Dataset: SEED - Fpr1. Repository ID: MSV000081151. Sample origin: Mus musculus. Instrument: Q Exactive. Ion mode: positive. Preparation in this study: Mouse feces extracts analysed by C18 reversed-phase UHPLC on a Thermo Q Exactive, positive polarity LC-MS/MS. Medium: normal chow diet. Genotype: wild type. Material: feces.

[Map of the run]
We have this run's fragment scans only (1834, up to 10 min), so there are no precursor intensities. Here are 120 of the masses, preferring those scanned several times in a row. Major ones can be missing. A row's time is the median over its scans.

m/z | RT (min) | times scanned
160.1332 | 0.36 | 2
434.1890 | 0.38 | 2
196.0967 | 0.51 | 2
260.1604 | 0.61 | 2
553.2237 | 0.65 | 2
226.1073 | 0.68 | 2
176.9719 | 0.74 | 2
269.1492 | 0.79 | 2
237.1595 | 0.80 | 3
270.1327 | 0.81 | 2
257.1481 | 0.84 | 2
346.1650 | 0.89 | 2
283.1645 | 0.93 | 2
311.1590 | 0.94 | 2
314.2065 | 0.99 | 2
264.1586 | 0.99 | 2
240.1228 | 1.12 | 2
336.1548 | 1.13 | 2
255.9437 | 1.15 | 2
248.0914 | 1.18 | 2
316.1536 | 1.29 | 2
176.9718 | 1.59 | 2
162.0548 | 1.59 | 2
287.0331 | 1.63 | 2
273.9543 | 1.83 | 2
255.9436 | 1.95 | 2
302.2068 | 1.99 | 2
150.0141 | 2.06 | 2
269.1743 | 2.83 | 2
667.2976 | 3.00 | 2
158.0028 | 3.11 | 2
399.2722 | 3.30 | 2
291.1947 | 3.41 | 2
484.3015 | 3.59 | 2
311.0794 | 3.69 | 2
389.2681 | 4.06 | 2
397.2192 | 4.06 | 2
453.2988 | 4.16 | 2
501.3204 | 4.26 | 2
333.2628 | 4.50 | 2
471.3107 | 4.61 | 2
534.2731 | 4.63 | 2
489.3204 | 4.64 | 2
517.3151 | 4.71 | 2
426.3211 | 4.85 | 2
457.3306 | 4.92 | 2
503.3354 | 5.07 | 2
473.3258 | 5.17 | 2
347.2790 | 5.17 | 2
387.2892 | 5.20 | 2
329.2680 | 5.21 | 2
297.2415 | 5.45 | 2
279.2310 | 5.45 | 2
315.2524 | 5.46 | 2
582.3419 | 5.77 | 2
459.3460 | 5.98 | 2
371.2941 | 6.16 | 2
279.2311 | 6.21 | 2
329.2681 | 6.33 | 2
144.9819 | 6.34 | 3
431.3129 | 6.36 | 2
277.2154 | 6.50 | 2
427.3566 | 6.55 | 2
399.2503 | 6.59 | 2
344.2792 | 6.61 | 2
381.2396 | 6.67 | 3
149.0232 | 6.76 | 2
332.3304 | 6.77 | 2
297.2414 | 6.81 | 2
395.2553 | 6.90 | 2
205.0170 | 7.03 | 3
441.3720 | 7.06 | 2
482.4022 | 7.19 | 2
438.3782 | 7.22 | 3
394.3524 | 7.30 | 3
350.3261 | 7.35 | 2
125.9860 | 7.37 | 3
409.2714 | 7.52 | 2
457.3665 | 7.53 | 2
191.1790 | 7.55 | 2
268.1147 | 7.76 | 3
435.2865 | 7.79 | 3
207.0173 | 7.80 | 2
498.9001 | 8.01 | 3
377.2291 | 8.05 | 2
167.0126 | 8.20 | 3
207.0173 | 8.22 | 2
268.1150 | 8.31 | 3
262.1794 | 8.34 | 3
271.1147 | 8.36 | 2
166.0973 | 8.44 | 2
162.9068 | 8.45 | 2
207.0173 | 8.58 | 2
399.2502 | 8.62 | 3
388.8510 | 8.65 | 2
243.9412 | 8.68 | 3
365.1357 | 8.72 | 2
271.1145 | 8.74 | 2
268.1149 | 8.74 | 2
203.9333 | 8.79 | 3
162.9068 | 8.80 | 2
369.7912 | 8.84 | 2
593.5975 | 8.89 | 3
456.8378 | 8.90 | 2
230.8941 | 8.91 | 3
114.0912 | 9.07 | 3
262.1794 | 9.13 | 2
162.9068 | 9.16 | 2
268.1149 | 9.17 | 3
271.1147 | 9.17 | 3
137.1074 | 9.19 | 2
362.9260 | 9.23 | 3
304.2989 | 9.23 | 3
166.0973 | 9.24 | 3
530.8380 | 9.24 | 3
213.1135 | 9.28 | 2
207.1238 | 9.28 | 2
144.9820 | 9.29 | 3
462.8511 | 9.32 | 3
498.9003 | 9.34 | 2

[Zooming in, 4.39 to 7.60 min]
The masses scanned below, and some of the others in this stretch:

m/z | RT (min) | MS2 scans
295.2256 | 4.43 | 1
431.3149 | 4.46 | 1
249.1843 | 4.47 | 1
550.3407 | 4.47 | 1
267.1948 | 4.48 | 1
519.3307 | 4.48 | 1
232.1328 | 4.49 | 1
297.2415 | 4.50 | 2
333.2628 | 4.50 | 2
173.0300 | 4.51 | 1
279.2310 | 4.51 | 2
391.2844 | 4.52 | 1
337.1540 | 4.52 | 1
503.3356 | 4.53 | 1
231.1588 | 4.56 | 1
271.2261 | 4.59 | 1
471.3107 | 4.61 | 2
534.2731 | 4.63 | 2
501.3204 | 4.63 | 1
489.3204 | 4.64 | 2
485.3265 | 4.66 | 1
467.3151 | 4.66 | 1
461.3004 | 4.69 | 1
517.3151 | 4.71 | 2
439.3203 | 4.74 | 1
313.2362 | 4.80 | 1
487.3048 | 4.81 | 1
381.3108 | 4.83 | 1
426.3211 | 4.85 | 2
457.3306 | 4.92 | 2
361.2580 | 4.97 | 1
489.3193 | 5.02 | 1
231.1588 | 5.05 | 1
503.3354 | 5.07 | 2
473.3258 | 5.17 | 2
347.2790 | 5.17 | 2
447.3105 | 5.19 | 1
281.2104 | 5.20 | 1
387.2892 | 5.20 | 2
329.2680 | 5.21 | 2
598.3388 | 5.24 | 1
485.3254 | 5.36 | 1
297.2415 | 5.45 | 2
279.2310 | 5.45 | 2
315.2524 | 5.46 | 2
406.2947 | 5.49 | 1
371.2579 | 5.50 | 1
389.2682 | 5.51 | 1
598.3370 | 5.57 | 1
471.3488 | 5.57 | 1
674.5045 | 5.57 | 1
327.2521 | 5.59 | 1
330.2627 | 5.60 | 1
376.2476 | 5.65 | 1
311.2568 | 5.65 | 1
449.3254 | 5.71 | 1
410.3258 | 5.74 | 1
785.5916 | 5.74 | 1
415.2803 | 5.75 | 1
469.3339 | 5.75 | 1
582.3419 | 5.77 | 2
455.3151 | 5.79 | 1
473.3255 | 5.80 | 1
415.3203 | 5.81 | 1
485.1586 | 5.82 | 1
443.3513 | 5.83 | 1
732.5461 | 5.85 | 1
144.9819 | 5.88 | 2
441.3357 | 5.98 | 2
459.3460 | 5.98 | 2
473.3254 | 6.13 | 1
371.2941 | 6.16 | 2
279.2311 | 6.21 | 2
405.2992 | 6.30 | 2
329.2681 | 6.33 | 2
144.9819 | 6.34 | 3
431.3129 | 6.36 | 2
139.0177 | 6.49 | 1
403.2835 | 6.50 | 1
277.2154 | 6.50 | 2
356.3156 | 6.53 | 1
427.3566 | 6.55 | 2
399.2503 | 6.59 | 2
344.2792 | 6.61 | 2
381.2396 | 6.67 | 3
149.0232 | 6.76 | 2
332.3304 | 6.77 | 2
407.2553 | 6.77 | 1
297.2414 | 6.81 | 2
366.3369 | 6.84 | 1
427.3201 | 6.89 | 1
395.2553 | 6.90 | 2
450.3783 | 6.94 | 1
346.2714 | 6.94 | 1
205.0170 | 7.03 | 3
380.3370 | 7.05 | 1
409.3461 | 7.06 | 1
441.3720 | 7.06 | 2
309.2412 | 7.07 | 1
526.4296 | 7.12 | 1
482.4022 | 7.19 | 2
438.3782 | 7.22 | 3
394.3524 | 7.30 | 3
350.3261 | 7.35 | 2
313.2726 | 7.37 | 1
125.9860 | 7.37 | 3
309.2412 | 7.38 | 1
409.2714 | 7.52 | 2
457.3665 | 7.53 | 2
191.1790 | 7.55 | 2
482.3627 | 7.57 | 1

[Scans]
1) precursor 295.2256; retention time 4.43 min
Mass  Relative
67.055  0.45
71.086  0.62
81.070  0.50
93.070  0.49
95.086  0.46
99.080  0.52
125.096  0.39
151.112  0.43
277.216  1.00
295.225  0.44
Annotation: Likely formula C18H30O3 ([M+H]+, ion C18H31O3+). Estimated probability 0.96. Likely class: Fatty Acyls.
Assigned peaks: 67.055 C5H7+ | 71.086 C5H11+ | 81.070 C6H9+ | 93.070 C7H9+ | 95.086 C7H11+ | 99.080 C6H11O+ | 125.096 C8H13O+ | 151.112 C10H15O+ | 277.216 C18H29O2+ loss of H2O | 295.225 C18H31O3+ (precursor)

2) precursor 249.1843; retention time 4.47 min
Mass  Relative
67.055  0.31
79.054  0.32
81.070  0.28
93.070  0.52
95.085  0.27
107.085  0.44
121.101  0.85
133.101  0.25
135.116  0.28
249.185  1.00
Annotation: The ion is C16H25O2+. Estimated probability 1.00.
Assigned peaks: 67.055 C5H7+ | 79.054 C6H7+ | 81.070 C6H9+ | 93.070 C7H9+ | 95.085 C7H11+ | 107.085 C8H11+ | 121.101 C9H13+ | 133.101 C10H13+ | 135.116 C10H15+ | 249.185 C16H25O2+ (precursor)

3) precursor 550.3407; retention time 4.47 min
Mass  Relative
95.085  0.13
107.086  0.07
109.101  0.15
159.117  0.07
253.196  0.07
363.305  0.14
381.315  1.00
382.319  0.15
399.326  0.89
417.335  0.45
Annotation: Likely formula C27H48O8S ([M+NH4]+, ion C27H52NO8S+).

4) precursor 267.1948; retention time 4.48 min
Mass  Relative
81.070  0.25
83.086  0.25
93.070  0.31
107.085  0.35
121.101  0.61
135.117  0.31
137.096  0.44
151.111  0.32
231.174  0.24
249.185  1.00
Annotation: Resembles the [M+H-2H2O]+ spectrum of FA 18:2;O3 (m/z 293.2111); the precursor differs by -C2H2. Ion formula C16H27O3+. The formula is firmer than the structure.
Assigned peaks: 81.070 C6H9+ | 83.086 C6H11+ | 93.070 C7H9+ | 107.085 C8H11+ | 121.101 C9H13+ | 135.117 C10H15+ | 137.096 C9H13O+ | 151.111 C10H15O+ | 231.174 C16H23O+ loss of 2 H2O | 249.185 C16H25O2+ loss of H2O

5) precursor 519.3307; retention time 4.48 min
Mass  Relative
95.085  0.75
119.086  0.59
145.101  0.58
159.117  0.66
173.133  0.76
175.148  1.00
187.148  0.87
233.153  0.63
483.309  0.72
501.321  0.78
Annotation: Level 3: related to the [M+H]+ ion of Platicodigenin, CC1(C)CCC2(C(=O)O)C(O)CC3(C)C(=CCC4C5(C)CC(O)C(O)C(CO)(CO)C5CCC43C)C2C1, with -H2 (-2.0157 Da). Formula C30H46O7, [M+H]+. Treat the relationship as a lead only.
Assigned peaks: 95.085 C7H11+ | 119.086 C9H11+ | 145.101 C11H13+ | 159.117 C12H15+ | 173.133 C13H17+ | 175.148 C13H19+ | 187.148 C14H19+ | 483.309 C30H43O5+ loss of 2 H2O | 501.321 C30H45O6+ loss of H2O

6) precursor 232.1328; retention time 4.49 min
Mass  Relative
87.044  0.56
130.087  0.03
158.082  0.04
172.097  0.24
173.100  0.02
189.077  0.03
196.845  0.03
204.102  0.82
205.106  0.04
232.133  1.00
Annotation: The ion is C14H18NO2+. Estimated probability 0.99.
Assigned peaks: 87.044 C4H7O2+ | 204.102 C12H14NO2+ loss of C2H4 | 232.133 C14H18NO2+ (precursor)

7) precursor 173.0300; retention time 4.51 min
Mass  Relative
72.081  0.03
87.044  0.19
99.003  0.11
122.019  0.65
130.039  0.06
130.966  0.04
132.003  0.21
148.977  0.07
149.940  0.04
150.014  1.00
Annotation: Not annotated.

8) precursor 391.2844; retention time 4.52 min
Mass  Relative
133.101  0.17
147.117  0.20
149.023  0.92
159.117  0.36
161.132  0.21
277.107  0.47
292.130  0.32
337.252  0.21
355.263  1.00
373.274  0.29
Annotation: Likely formula C24H38O4 ([M+H]+, ion C24H39O4+). Estimated probability 0.77. Likely class: Steroids and steroid derivatives.
Assigned peaks: 133.101 C10H13+ | 147.117 C11H15+ | 149.023 C8H5O3+ | 159.117 C12H15+ | 161.132 C12H17+ | 337.252 C24H33O+ loss of 3 H2O | 355.263 C24H35O2+ loss of 2 H2O | 373.274 C24H37O3+ loss of H2O
Structure candidates for C24H38O4 [M+H]+, most likely first: CC(CCC(=O)O)C1CCC2C3CC(=O)C4CC(O)CCC4(C)C3CCC12C: 0.09 | 3beta,7beta-Dihydroxychol-5-en-24-oic Acid, CC(CCC(=O)O)C1CCC2C3C(O)C=C4CC(O)CCC4(C)C3CCC12C: 0.05 | not listed: 0.86

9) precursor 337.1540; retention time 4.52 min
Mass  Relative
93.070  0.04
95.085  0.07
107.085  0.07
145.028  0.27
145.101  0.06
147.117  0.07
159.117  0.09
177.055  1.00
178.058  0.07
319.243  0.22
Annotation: Tentatively COc1cc(C=CC(=O)NCCc2c[nH]c3ccccc23)ccc1O (C20H20N2O3, [M+H]+). Estimated probability 0.56.
Assigned peaks: 95.085 C7H11+ | 107.085 C8H11+ | 145.028 C9H5O2+ | 145.101 C11H13+ | 147.117 C11H15+ | 159.117 C12H15+ | 177.055 C10H9O3+
Structure candidates for C20H20N2O3 [M+H]+, most likely first: COc1cc(C=CC(=O)NCCc2c[nH]c3ccccc23)ccc1O: 0.56 | not listed: 0.44

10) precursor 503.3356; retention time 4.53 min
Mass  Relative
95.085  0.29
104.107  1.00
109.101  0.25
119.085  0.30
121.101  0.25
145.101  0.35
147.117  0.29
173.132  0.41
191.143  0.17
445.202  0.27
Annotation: The ion is C30H47O6+. Estimated probability 0.98.
Assigned peaks: 95.085 C7H11+ | 109.101 C8H13+ | 119.085 C9H11+ | 121.101 C9H13+ | 145.101 C11H13+ | 147.117 C11H15+ | 173.132 C13H17+ | 191.143 C13H19O+

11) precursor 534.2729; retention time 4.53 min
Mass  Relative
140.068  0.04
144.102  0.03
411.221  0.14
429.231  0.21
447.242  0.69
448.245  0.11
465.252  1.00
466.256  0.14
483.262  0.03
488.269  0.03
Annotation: Formula candidates: C25H44NO9S+, score 0.50. If right, neutral C25H43NO9S, [M+H]+. Under C25H44NO9S+: fragment formulas: 465.252 C22H41O8S+, 447.242 C22H39O7S+, 429.231 C22H37O6S+, 411.221 C22H35O5S+.

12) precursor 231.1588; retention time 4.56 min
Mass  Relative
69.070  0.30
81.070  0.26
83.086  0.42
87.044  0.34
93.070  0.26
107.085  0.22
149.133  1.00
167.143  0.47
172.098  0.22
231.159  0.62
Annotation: Likely formula C12H22O4 ([M+H]+, ion C12H23O4+). Estimated probability 0.96.
Assigned peaks: 69.070 C5H9+ | 81.070 C6H9+ | 83.086 C6H11+ | 87.044 C4H7O2+ | 93.070 C7H9+ | 107.085 C8H11+ | 149.133 C11H17+ | 167.143 C11H19O+ loss of CH2O2 + H2O | 231.159 C12H23O4+ (precursor)
Structure candidates for C12H22O4 [M+H]+, most likely first: Dodecanedioic acid, O=C(O)CCCCCCCCCCC(=O)O: 0.39 | not listed: 0.61

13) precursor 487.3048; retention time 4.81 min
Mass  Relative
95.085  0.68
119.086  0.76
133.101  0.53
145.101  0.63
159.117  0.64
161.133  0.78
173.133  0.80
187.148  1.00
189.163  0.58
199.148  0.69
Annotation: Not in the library, but it fragments like ilexgeninA (CC1CCC2(C(=O)O)CCC3(C)C(=CCC4C5(C)CCC(O)C(C)(C(=O)O)C5CCC43C)C2C1(C)O) offset by -16.0313 = -CH4. So [M+H]+ of C29H42O6. The formula is firmer than the structure.
Assigned peaks: 95.085 C7H11+ | 119.086 C9H11+ | 133.101 C10H13+ | 145.101 C11H13+ | 159.117 C12H15+ | 161.133 C12H17+ | 173.133 C13H17+ | 187.148 C14H19+ | 189.163 C14H21+ | 199.148 C15H19+

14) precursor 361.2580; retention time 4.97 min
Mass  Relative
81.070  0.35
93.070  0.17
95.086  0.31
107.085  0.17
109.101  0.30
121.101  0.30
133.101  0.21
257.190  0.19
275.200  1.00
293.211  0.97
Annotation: Likely formula C19H36O6 ([M+H]+, ion C19H37O6+). Estimated probability 0.97. Likely class: Fatty Acyls.
Assigned peaks: 81.070 C6H9+ | 93.070 C7H9+ | 95.086 C7H11+ | 107.085 C8H11+ | 109.101 C8H13+ | 121.101 C9H13+ | 133.101 C10H13+ | 257.190 C18H25O+ | 275.200 C18H27O2+ | 293.211 C18H29O3+

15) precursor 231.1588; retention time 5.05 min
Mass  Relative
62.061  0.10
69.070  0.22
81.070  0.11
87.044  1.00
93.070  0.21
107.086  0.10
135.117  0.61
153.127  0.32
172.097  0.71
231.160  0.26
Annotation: Likely formula C12H22O4 ([M+H]+, ion C12H23O4+). Estimated probability 0.96.
Assigned peaks: 69.070 C5H9+ | 81.070 C6H9+ | 87.044 C4H7O2+ | 93.070 C7H9+ | 107.086 C8H11+ | 135.117 C10H15+ | 153.127 C10H17O+ loss of C2H6O3 | 231.160 C12H23O4+ (precursor)
Structure candidates for C12H22O4 [M+H]+, most likely first: 11-methoxy-11-oxoundecanoic acid, COC(=O)CCCCCCCCCC(=O)O: 0.08 | Dodecanedioic acid, O=C(O)CCCCCCCCCCC(=O)O: 0.07 | not listed: 0.85

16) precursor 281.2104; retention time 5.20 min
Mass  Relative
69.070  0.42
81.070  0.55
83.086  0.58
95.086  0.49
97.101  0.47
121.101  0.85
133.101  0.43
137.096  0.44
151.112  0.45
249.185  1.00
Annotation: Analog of FA 18:3;O; mass difference -14.0157, -CH2. Formula C17H28O3, [M+H]+. Treat the relationship as a lead only.
Assigned peaks: 69.070 C5H9+ | 81.070 C6H9+ | 83.086 C6H11+ | 95.086 C7H11+ | 97.101 C7H13+ | 121.101 C9H13+ | 133.101 C10H13+ | 137.096 C9H13O+ | 151.112 C10H15O+

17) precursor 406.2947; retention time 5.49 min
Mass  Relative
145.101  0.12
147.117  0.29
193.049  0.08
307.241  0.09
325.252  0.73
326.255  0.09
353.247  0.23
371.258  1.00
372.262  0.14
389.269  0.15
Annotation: The ion is C24H40NO4+. Estimated probability 1.00. Likely class: Steroids and steroid derivatives.
Assigned peaks: 145.101 C11H13+ | 147.117 C11H15+ | 193.049 C10H9O4+ | 307.241 C23H31+ | 325.252 C23H33O+ | 353.247 C24H33O2+ loss of 2 H2O + NH3 | 371.258 C24H35O3+ loss of H2O + NH3 | 389.269 C24H37O4+ loss of NH3

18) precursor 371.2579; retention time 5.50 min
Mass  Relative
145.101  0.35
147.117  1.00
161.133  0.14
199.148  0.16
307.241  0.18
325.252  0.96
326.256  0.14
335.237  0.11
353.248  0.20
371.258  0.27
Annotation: The ion is C24H35O3+. Estimated probability 1.00. Likely class: Steroids and steroid derivatives.
Assigned peaks: 145.101 C11H13+ | 147.117 C11H15+ | 161.133 C12H17+ | 199.148 C15H19+ | 307.241 C23H31+ loss of CH2O2 + H2O | 325.252 C23H33O+ loss of CH2O2 | 335.237 C24H31O+ loss of 2 H2O | 353.248 C24H33O2+ loss of H2O | 371.258 C24H35O3+ (precursor)

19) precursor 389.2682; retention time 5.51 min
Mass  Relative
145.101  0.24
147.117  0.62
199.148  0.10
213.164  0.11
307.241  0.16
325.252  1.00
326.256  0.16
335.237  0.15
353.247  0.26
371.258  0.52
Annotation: The ion is C24H37O4+. Estimated probability 1.00. Likely class: Steroids and steroid derivatives.
Assigned peaks: 145.101 C11H13+ | 147.117 C11H15+ | 199.148 C15H19+ | 213.164 C16H21+ | 307.241 C23H31+ | 325.252 C23H33O+ loss of CH2O2 + H2O | 335.237 C24H31O+ loss of 3 H2O | 353.247 C24H33O2+ loss of 2 H2O | 371.258 C24H35O3+ loss of H2O

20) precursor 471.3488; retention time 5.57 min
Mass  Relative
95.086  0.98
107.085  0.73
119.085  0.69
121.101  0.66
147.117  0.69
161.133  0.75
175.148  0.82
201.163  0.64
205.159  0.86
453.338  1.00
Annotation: Likely formula C30H46O4 ([M+H]+, ion C30H47O4+). Estimated probability 0.95. Likely class: Prenol lipids.
Assigned peaks: 95.086 C7H11+ | 107.085 C8H11+ | 119.085 C9H11+ | 121.101 C9H13+ | 147.117 C11H15+ | 161.133 C12H17+ | 175.148 C13H19+ | 201.163 C15H21+ | 205.159 C14H21O+ | 453.338 C30H45O3+ loss of H2O
Structure candidates for C30H46O4 [M+H]+, most likely first: C=C(C)C1CCC2(C(=O)O)CCC3(C)C(CCC4C5(C)CCC(=O)C(C)(C)C5C(O)CC43C)C12: 0.10 | Gypsogenin, CC1(C)CCC2(C(=O)O)CCC3(C)C(=CCC4C5(C)CCC(O)C(C)(C=O)C5CCC43C)C2C1: 0.07 | not listed: 0.83

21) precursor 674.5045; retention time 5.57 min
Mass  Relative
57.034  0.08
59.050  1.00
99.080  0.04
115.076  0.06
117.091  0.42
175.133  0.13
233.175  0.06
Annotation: Best structure, with high confidence: PPG (11), CC(O)COC(C)COC(C)COC(C)COC(C)COC(C)COC(C)COC(C)COC(C)COC(C)COC(C)CO (C33H68O12, [M+NH4]+). Estimated probability 0.94. Likely class: Organooxygen compounds.
Assigned peaks: 57.034 C3H5O+ | 59.050 C3H7O+ | 115.076 C6H11O2+ | 117.091 C6H13O2+ | 175.133 C9H19O3+ | 233.175 C12H25O4+
Structure candidates for C33H68O12 [M+NH4]+, most likely first: PPG (11), CC(O)COC(C)COC(C)COC(C)COC(C)COC(C)COC(C)COC(C)COC(C)COC(C)COC(C)CO: 0.94 | not listed: 0.06

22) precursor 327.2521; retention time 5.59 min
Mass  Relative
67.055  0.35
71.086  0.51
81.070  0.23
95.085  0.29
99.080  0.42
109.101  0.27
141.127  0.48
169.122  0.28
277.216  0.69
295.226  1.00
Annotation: Likely formula C19H34O4 ([M+H]+, ion C19H35O4+). Estimated probability 0.97. Likely class: Fatty Acyls.
Assigned peaks: 67.055 C5H7+ | 71.086 C5H11+ | 81.070 C6H9+ | 95.085 C7H11+ | 99.080 C6H11O+ | 109.101 C8H13+ | 141.127 C9H17O+ | 169.122 C10H17O2+ | 277.216 C18H29O2+ | 295.226 C18H31O3+ loss of CH4O
Structure candidates for C19H34O4 [M+H]+, most likely first: CCCCCC(=O)CCCC(=O)CCCCCCCC(=O)OC (in silico): 0.12 | not listed: 0.88

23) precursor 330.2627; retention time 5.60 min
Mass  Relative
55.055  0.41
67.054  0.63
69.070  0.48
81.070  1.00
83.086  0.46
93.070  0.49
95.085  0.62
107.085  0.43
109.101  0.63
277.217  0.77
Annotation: Likely formula C18H32O4 ([M+NH4]+, ion C18H36NO4+). Estimated probability 0.98.
Assigned peaks: 55.055 C4H7+ | 67.054 C5H7+ | 69.070 C5H9+ | 81.070 C6H9+ | 83.086 C6H11+ | 93.070 C7H9+ | 95.085 C7H11+ | 107.085 C8H11+ | 109.101 C8H13+ | 277.217 C18H29O2+ loss of 2 H2O + NH3

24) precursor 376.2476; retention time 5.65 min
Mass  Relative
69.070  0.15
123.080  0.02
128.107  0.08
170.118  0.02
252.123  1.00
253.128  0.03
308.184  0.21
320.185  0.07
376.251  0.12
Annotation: The ion is C22H34NO4+. Estimated probability 0.97.
Assigned peaks: 69.070 C5H9+ | 128.107 C7H14NO+ | 252.123 C13H18NO4+ | 308.184 C17H26NO4+ loss of C5H8 | 320.185 C18H26NO4+ loss of C4H8 | 376.251 C22H34NO4+ (precursor)

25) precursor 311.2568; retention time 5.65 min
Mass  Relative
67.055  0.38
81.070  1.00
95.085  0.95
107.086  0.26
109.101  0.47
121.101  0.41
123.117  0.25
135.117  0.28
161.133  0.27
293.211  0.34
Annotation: The ion is C19H35O3+. Estimated probability 1.00. Likely class: Fatty Acyls.
Assigned peaks: 67.055 C5H7+ | 81.070 C6H9+ | 95.085 C7H11+ | 107.086 C8H11+ | 109.101 C8H13+ | 121.101 C9H13+ | 123.117 C9H15+ | 135.117 C10H15+ | 161.133 C12H17+

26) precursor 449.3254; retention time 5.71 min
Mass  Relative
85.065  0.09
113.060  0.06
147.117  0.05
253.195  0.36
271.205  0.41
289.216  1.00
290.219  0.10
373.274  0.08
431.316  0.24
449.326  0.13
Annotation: The ion is C27H45O5+. Estimated probability 1.00. Likely class: Steroids and steroid derivatives.
Assigned peaks: 85.065 C5H9O+ | 113.060 C6H9O2+ | 147.117 C11H15+ | 271.205 C19H27O+ | 289.216 C19H29O2+ | 373.274 C24H37O3+ loss of C3H8O2 | 431.316 C27H43O4+ loss of H2O | 449.326 C27H45O5+ (precursor)

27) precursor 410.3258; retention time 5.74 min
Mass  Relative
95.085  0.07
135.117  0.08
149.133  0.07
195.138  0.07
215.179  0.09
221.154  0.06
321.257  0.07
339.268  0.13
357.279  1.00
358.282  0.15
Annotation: ChenoDeoxyCholic acid, CC(CCC(=O)O)C1CCC2C3C(O)CC4CC(O)CCC4(C)C3CCC12C or a close isomer (C24H40O4, [M+NH4]+). Estimated probability 0.91. Likely class: Steroids and steroid derivatives.
Assigned peaks: 95.085 C7H11+ | 135.117 C10H15+ | 149.133 C11H17+ | 195.138 C12H19O2+ | 215.179 C16H23+ | 221.154 C14H21O2+ | 321.257 C24H33+ | 339.268 C24H35O+ | 357.279 C24H37O2+ loss of 2 H2O + NH3

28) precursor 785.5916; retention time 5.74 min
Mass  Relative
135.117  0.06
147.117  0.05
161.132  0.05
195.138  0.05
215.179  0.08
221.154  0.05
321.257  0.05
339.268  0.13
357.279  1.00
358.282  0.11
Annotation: Comes out with scan 27, and together they fit one molecule, C24H40O4, as [M+NH4]+ there and [2M+H]+ here. So this ion is probably C48H81O8+.
Assigned peaks: 135.117 C10H15+ | 147.117 C11H15+ | 161.132 C12H17+ | 195.138 C12H19O2+ | 215.179 C16H23+ | 221.154 C14H21O2+ | 321.257 C24H33+ | 339.268 C24H35O+ | 357.279 C24H37O2+

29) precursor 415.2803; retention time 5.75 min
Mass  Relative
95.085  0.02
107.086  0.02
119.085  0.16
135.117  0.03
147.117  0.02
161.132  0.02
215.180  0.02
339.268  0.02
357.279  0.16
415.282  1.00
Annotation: Appears at about the same time as scan 27, and the two masses fit one molecule, C24H40O4, as [M+NH4]+ there and [M+Na]+ here. Formula C24H40O4, ion [M+Na]+. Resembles ChenoDeoxyCholic acid (CC(CCC(=O)O)C1CCC2C3C(O)CC4CC(O)CCC4(C)C3CCC12C) but not peak for peak; possibly an isomer. Ambiguous: Deoxycholic acid (CC(CCC(=O)O)C1CCC2C3CCC4CC(O)CCC4(C)C3CC(O)C12C) fits too. Belongs to Steroids and steroid derivatives.
Assigned peaks: 95.085 C7H11+ | 107.086 C8H11+ | 119.085 C9H11+ | 135.117 C10H15+ | 147.117 C11H15+ | 161.132 C12H17+ | 215.180 C16H23+ | 339.268 C24H35O+ | 357.279 C24H37O2+ | 415.282 C24H40NaO4+ (precursor)

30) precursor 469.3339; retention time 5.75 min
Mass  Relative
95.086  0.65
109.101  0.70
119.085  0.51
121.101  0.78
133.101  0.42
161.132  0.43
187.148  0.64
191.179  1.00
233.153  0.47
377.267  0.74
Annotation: The ion is C30H45O4+. Estimated probability 1.00. Likely class: Prenol lipids.
Assigned peaks: 95.086 C7H11+ | 109.101 C8H13+ | 119.085 C9H11+ | 121.101 C9H13+ | 133.101 C10H13+ | 161.132 C12H17+ | 187.148 C14H19+ | 191.179 C14H23+ | 233.153 C15H21O2+ | 377.267 C23H37O4+ loss of C7H8

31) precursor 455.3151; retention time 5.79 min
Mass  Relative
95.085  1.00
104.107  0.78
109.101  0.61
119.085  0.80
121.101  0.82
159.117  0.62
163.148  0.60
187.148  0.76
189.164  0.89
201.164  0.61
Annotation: The ion is C29H43O4+. Estimated probability 1.00.
Assigned peaks: 95.085 C7H11+ | 109.101 C8H13+ | 119.085 C9H11+ | 121.101 C9H13+ | 159.117 C12H15+ | 163.148 C12H19+ | 187.148 C14H19+ | 189.164 C14H21+ | 201.164 C15H21+

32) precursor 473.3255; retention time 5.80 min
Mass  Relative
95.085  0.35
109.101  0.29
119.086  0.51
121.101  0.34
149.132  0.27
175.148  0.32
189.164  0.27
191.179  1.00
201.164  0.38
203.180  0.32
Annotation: Likely formula C29H44O5 ([M+H]+, ion C29H45O5+). Estimated probability 0.83. Likely class: Prenol lipids.
Assigned peaks: 95.085 C7H11+ | 109.101 C8H13+ | 119.086 C9H11+ | 121.101 C9H13+ | 149.132 C11H17+ | 175.148 C13H19+ | 189.164 C14H21+ | 191.179 C14H23+ | 201.164 C15H21+ | 203.180 C15H23+

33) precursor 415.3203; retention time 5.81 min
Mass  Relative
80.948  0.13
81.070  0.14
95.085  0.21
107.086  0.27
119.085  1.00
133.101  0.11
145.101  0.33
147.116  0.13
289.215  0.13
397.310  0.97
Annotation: The ion is C27H43O3+. Estimated probability 1.00. Likely class: Steroids and steroid derivatives.
Assigned peaks: 81.070 C6H9+ | 95.085 C7H11+ | 107.086 C8H11+ | 119.085 C9H11+ | 133.101 C10H13+ | 145.101 C11H13+ | 147.116 C11H15+ | 289.215 C19H29O2+ | 397.310 C27H41O2+ loss of H2O

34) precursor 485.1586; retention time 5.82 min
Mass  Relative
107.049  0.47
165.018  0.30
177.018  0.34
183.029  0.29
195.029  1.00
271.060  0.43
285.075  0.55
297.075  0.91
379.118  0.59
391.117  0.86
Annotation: Likely formula C29H24O7 ([M+H]+, ion C29H25O7+). Estimated probability 1.00. Likely class: Diarylheptanoids.
Assigned peaks: 107.049 C7H7O+ | 165.018 C8H5O4+ | 177.018 C9H5O4+ | 183.029 C8H7O5+ | 195.029 C9H7O5+ | 271.060 C15H11O5+ | 285.075 C16H13O5+ | 297.075 C17H13O5+ | 379.118 C22H19O6+ | 391.117 C23H19O6+ loss of C6H6O

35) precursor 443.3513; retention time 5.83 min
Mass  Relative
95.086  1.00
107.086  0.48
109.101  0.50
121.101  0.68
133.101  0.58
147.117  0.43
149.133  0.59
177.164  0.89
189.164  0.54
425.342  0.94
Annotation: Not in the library, but it fragments like Soyaspongenol C (CC1(C)C=CC2(C)CCC3(C)C(=CCC4C5(C)CCC(O)C(C)(CO)C5CCC43C)C2C1) offset by +1.9793 = +O -CH2. That gives C29H46O3 ([M+H]+). The scaffold is a hypothesis.
Assigned peaks: 95.086 C7H11+ | 107.086 C8H11+ | 109.101 C8H13+ | 121.101 C9H13+ | 133.101 C10H13+ | 147.117 C11H15+ | 149.133 C11H17+ | 177.164 C13H21+ | 189.164 C14H21+ | 425.342 C29H45O2+ loss of H2O

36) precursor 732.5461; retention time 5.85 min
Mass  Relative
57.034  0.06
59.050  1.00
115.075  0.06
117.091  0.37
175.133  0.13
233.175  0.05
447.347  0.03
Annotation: Best structure, with high confidence: PPG (12), CC(O)COC(C)COC(C)COC(C)COC(C)COC(C)COC(C)COC(C)COC(C)COC(C)COC(C)COC(C)CO (C36H74O13, [M+NH4]+). Estimated probability 0.95. Likely class: Organooxygen compounds.
Assigned peaks: 57.034 C3H5O+ | 59.050 C3H7O+ | 115.075 C6H11O2+ | 117.091 C6H13O2+ | 175.133 C9H19O3+ | 233.175 C12H25O4+
Structure candidates for C36H74O13 [M+NH4]+, most likely first: PPG (12), CC(O)COC(C)COC(C)COC(C)COC(C)COC(C)COC(C)COC(C)COC(C)COC(C)COC(C)COC(C)CO: 0.95 | not listed: 0.05

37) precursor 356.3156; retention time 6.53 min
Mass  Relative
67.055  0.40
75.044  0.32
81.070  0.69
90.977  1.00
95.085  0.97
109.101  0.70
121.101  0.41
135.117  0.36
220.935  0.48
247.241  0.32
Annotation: Likely formula C21H38O3 ([M+NH4]+, ion C21H42NO3+). Estimated probability 0.78.
Assigned peaks: 67.055 C5H7+ | 75.044 C3H7O2+ | 81.070 C6H9+ | 95.085 C7H11+ | 109.101 C8H13+ | 121.101 C9H13+ | 135.117 C10H15+

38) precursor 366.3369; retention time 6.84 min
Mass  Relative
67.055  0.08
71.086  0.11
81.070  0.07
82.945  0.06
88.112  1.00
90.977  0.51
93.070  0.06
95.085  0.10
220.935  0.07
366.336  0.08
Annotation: Likely formula C23H43NO2 ([M+H]+, ion C23H44NO2+). Estimated probability 0.75.
Assigned peaks: 67.055 C5H7+ | 71.086 C5H11+ | 81.070 C6H9+ | 88.112 C5H14N+ | 93.070 C7H9+ | 95.085 C7H11+ | 366.336 C23H44NO2+ (precursor)
Structure candidates for C23H43NO2 [M+H]+, most likely first: N-pentyl-11-[(2S,3R)-3-pentyloxiran-2-yl]undec-9-enamide, CCCCCNC(=O)CCCCCCCC=CCC1OC1CCCCC: 0.48 | not listed: 0.52

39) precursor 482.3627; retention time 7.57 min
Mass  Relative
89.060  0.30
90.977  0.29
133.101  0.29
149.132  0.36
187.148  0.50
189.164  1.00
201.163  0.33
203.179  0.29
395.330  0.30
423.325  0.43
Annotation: Best ion formula, uncertain: C31H48NO3+. This ion alone may not settle the call. Estimated probability 0.67.
Assigned peaks: 133.101 C10H13+ | 149.132 C11H17+ | 187.148 C14H19+ | 189.164 C14H21+ | 201.163 C15H21+ | 203.179 C15H23+ | 395.330 C28H43O+ loss of C3H5NO2 | 423.325 C29H43O2+ loss of C2H5NO

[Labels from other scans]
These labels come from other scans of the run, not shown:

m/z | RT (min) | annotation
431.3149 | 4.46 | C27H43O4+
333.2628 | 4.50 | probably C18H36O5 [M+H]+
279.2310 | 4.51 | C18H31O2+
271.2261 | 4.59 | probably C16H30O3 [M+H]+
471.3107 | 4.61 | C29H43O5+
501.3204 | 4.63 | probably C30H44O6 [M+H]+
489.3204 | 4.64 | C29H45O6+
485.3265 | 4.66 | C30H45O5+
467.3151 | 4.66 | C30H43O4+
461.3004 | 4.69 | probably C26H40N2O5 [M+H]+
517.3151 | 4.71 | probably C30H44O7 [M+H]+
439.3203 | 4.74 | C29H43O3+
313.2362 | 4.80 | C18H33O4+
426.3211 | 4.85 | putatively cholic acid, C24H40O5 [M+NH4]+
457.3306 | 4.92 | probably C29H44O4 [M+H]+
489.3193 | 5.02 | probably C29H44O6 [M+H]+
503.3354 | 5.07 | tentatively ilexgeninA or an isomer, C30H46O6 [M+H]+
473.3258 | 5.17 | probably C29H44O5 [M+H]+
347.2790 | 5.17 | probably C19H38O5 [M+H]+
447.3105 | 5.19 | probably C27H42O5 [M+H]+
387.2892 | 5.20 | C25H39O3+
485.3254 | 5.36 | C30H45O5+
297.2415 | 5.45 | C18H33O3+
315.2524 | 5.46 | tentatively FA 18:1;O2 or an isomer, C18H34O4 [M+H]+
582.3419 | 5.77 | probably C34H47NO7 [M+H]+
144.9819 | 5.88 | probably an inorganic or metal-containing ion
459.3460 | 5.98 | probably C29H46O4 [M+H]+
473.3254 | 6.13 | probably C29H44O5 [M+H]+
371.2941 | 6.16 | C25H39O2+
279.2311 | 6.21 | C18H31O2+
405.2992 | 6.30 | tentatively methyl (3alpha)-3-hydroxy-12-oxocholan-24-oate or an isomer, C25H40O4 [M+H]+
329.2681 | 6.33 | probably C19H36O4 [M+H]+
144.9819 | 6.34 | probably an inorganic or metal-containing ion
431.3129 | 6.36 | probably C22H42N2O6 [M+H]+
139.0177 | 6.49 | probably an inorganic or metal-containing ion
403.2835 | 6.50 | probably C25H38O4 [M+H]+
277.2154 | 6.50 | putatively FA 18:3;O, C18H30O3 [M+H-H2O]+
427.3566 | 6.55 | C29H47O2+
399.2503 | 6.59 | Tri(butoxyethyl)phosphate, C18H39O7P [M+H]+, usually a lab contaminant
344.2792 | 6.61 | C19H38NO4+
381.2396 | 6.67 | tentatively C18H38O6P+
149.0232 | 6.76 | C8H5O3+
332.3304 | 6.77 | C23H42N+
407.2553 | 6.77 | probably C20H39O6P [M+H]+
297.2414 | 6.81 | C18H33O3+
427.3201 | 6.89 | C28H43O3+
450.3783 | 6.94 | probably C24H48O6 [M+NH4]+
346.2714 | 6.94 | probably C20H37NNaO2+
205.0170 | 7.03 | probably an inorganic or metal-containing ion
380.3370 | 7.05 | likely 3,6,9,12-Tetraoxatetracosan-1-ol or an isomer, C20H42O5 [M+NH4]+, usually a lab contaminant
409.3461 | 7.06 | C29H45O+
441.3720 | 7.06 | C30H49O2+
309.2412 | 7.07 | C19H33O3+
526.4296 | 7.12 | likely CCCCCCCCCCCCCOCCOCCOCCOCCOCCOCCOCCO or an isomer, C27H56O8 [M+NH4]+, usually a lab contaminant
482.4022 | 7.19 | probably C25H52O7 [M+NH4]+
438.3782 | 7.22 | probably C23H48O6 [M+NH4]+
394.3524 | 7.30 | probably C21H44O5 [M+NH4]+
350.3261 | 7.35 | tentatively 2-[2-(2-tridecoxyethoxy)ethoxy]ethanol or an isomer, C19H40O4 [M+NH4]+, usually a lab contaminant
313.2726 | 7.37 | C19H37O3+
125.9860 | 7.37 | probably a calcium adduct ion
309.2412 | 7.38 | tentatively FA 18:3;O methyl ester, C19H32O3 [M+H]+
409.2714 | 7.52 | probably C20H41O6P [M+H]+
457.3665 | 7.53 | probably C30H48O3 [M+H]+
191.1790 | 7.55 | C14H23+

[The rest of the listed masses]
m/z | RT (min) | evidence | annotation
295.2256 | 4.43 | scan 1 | probably C18H30O3 [M+H]+
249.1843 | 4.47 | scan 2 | C16H25O2+
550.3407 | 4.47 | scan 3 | probably C27H48O8S [M+NH4]+
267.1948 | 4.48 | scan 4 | C16H27O3+
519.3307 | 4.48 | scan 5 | probably C30H46O7 [M+H]+
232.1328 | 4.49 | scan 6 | C14H18NO2+
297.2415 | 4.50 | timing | probably [M+H-2H2O]+ of the molecule that gives 333.2628 (C18H36O5)
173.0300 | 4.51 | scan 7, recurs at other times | unlabelled (perhaps background, or a peak's tail)
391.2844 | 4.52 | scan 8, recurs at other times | probably C24H38O4 [M+H]+ (perhaps background, or a peak's tail)
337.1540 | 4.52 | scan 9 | tentatively COc1cc(C=CC(=O)NCCc2c[nH]c3ccccc23)ccc1O, C20H20N2O3 [M+H]+
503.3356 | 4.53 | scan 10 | C30H47O6+
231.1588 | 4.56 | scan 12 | probably C12H22O4 [M+H]+
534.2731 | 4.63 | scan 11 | unlabelled
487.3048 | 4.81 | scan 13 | probably C29H42O6 [M+H]+
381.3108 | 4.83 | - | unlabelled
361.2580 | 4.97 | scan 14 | probably C19H36O6 [M+H]+
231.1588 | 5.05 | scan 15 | probably C12H22O4 [M+H]+
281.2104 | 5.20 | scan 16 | probably C17H28O3 [M+H]+
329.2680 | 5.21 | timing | probably [M+H-H2O]+ of the molecule that gives 347.2790 (C19H38O5)
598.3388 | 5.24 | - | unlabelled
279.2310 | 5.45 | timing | probably [M+H-2H2O]+ of the molecule that gives 315.2524 (tentatively FA 18:1;O2 or an isomer)
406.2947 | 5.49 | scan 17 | C24H40NO4+
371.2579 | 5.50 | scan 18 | C24H35O3+
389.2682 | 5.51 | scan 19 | C24H37O4+
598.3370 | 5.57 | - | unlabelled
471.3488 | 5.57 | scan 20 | probably C30H46O4 [M+H]+
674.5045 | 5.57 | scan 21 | PPG (11), C33H68O12 [M+NH4]+, usually a lab contaminant
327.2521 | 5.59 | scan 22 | probably C19H34O4 [M+H]+
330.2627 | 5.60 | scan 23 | probably C18H32O4 [M+NH4]+
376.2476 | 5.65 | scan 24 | C22H34NO4+
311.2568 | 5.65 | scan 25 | C19H35O3+
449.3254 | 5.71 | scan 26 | C27H45O5+
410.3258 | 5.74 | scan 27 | ChenoDeoxyCholic acid or an isomer, C24H40O4 [M+NH4]+
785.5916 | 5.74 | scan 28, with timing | probably [2M+H]+ of the molecule that gives 410.3258 (ChenoDeoxyCholic acid or an isomer)
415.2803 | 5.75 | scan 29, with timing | probably [M+Na]+ of the molecule that gives 410.3258 (ChenoDeoxyCholic acid or an isomer)
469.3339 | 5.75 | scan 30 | C30H45O4+
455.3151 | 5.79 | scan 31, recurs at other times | C29H43O4+ (perhaps background, or a peak's tail)
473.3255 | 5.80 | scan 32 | probably C29H44O5 [M+H]+
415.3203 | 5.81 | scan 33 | C27H43O3+
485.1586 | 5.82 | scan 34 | probably C29H24O7 [M+H]+
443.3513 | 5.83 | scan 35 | probably C29H46O3 [M+H]+
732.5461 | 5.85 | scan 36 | PPG (12), C36H74O13 [M+NH4]+, usually a lab contaminant
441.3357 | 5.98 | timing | probably [M+H-H2O]+ of the molecule that gives 459.3460 (C29H46O4)
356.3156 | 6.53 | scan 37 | probably C21H38O3 [M+NH4]+
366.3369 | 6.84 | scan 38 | probably C23H43NO2 [M+H]+
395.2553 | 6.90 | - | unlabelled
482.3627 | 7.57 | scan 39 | tentatively C31H48NO3+

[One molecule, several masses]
- At 4.50 min, 2 masses probably come from one molecule, C18H36O5: 333.2628 [M+H]+ and 297.2415 [M+H-2H2O]+.
- At 5.17 min, 2 masses probably come from one molecule, C19H38O5: 347.2790 [M+H]+ and 329.2680 [M+H-H2O]+.
- At 5.46 min, 2 masses probably come from one molecule, tentatively FA 18:1;O2 or an isomer (C18H34O4): 315.2524 [M+H]+ and 279.2310 [M+H-2H2O]+.
- At 5.74 min, 3 masses probably come from one molecule, ChenoDeoxyCholic acid or an isomer (C24H40O4): 410.3258 [M+NH4]+, 415.2803 [M+Na]+ and 785.5916 [2M+H]+.
- At 5.98 min, 2 masses probably come from one molecule, C29H46O4: 459.3460 [M+H]+ and 441.3357 [M+H-H2O]+.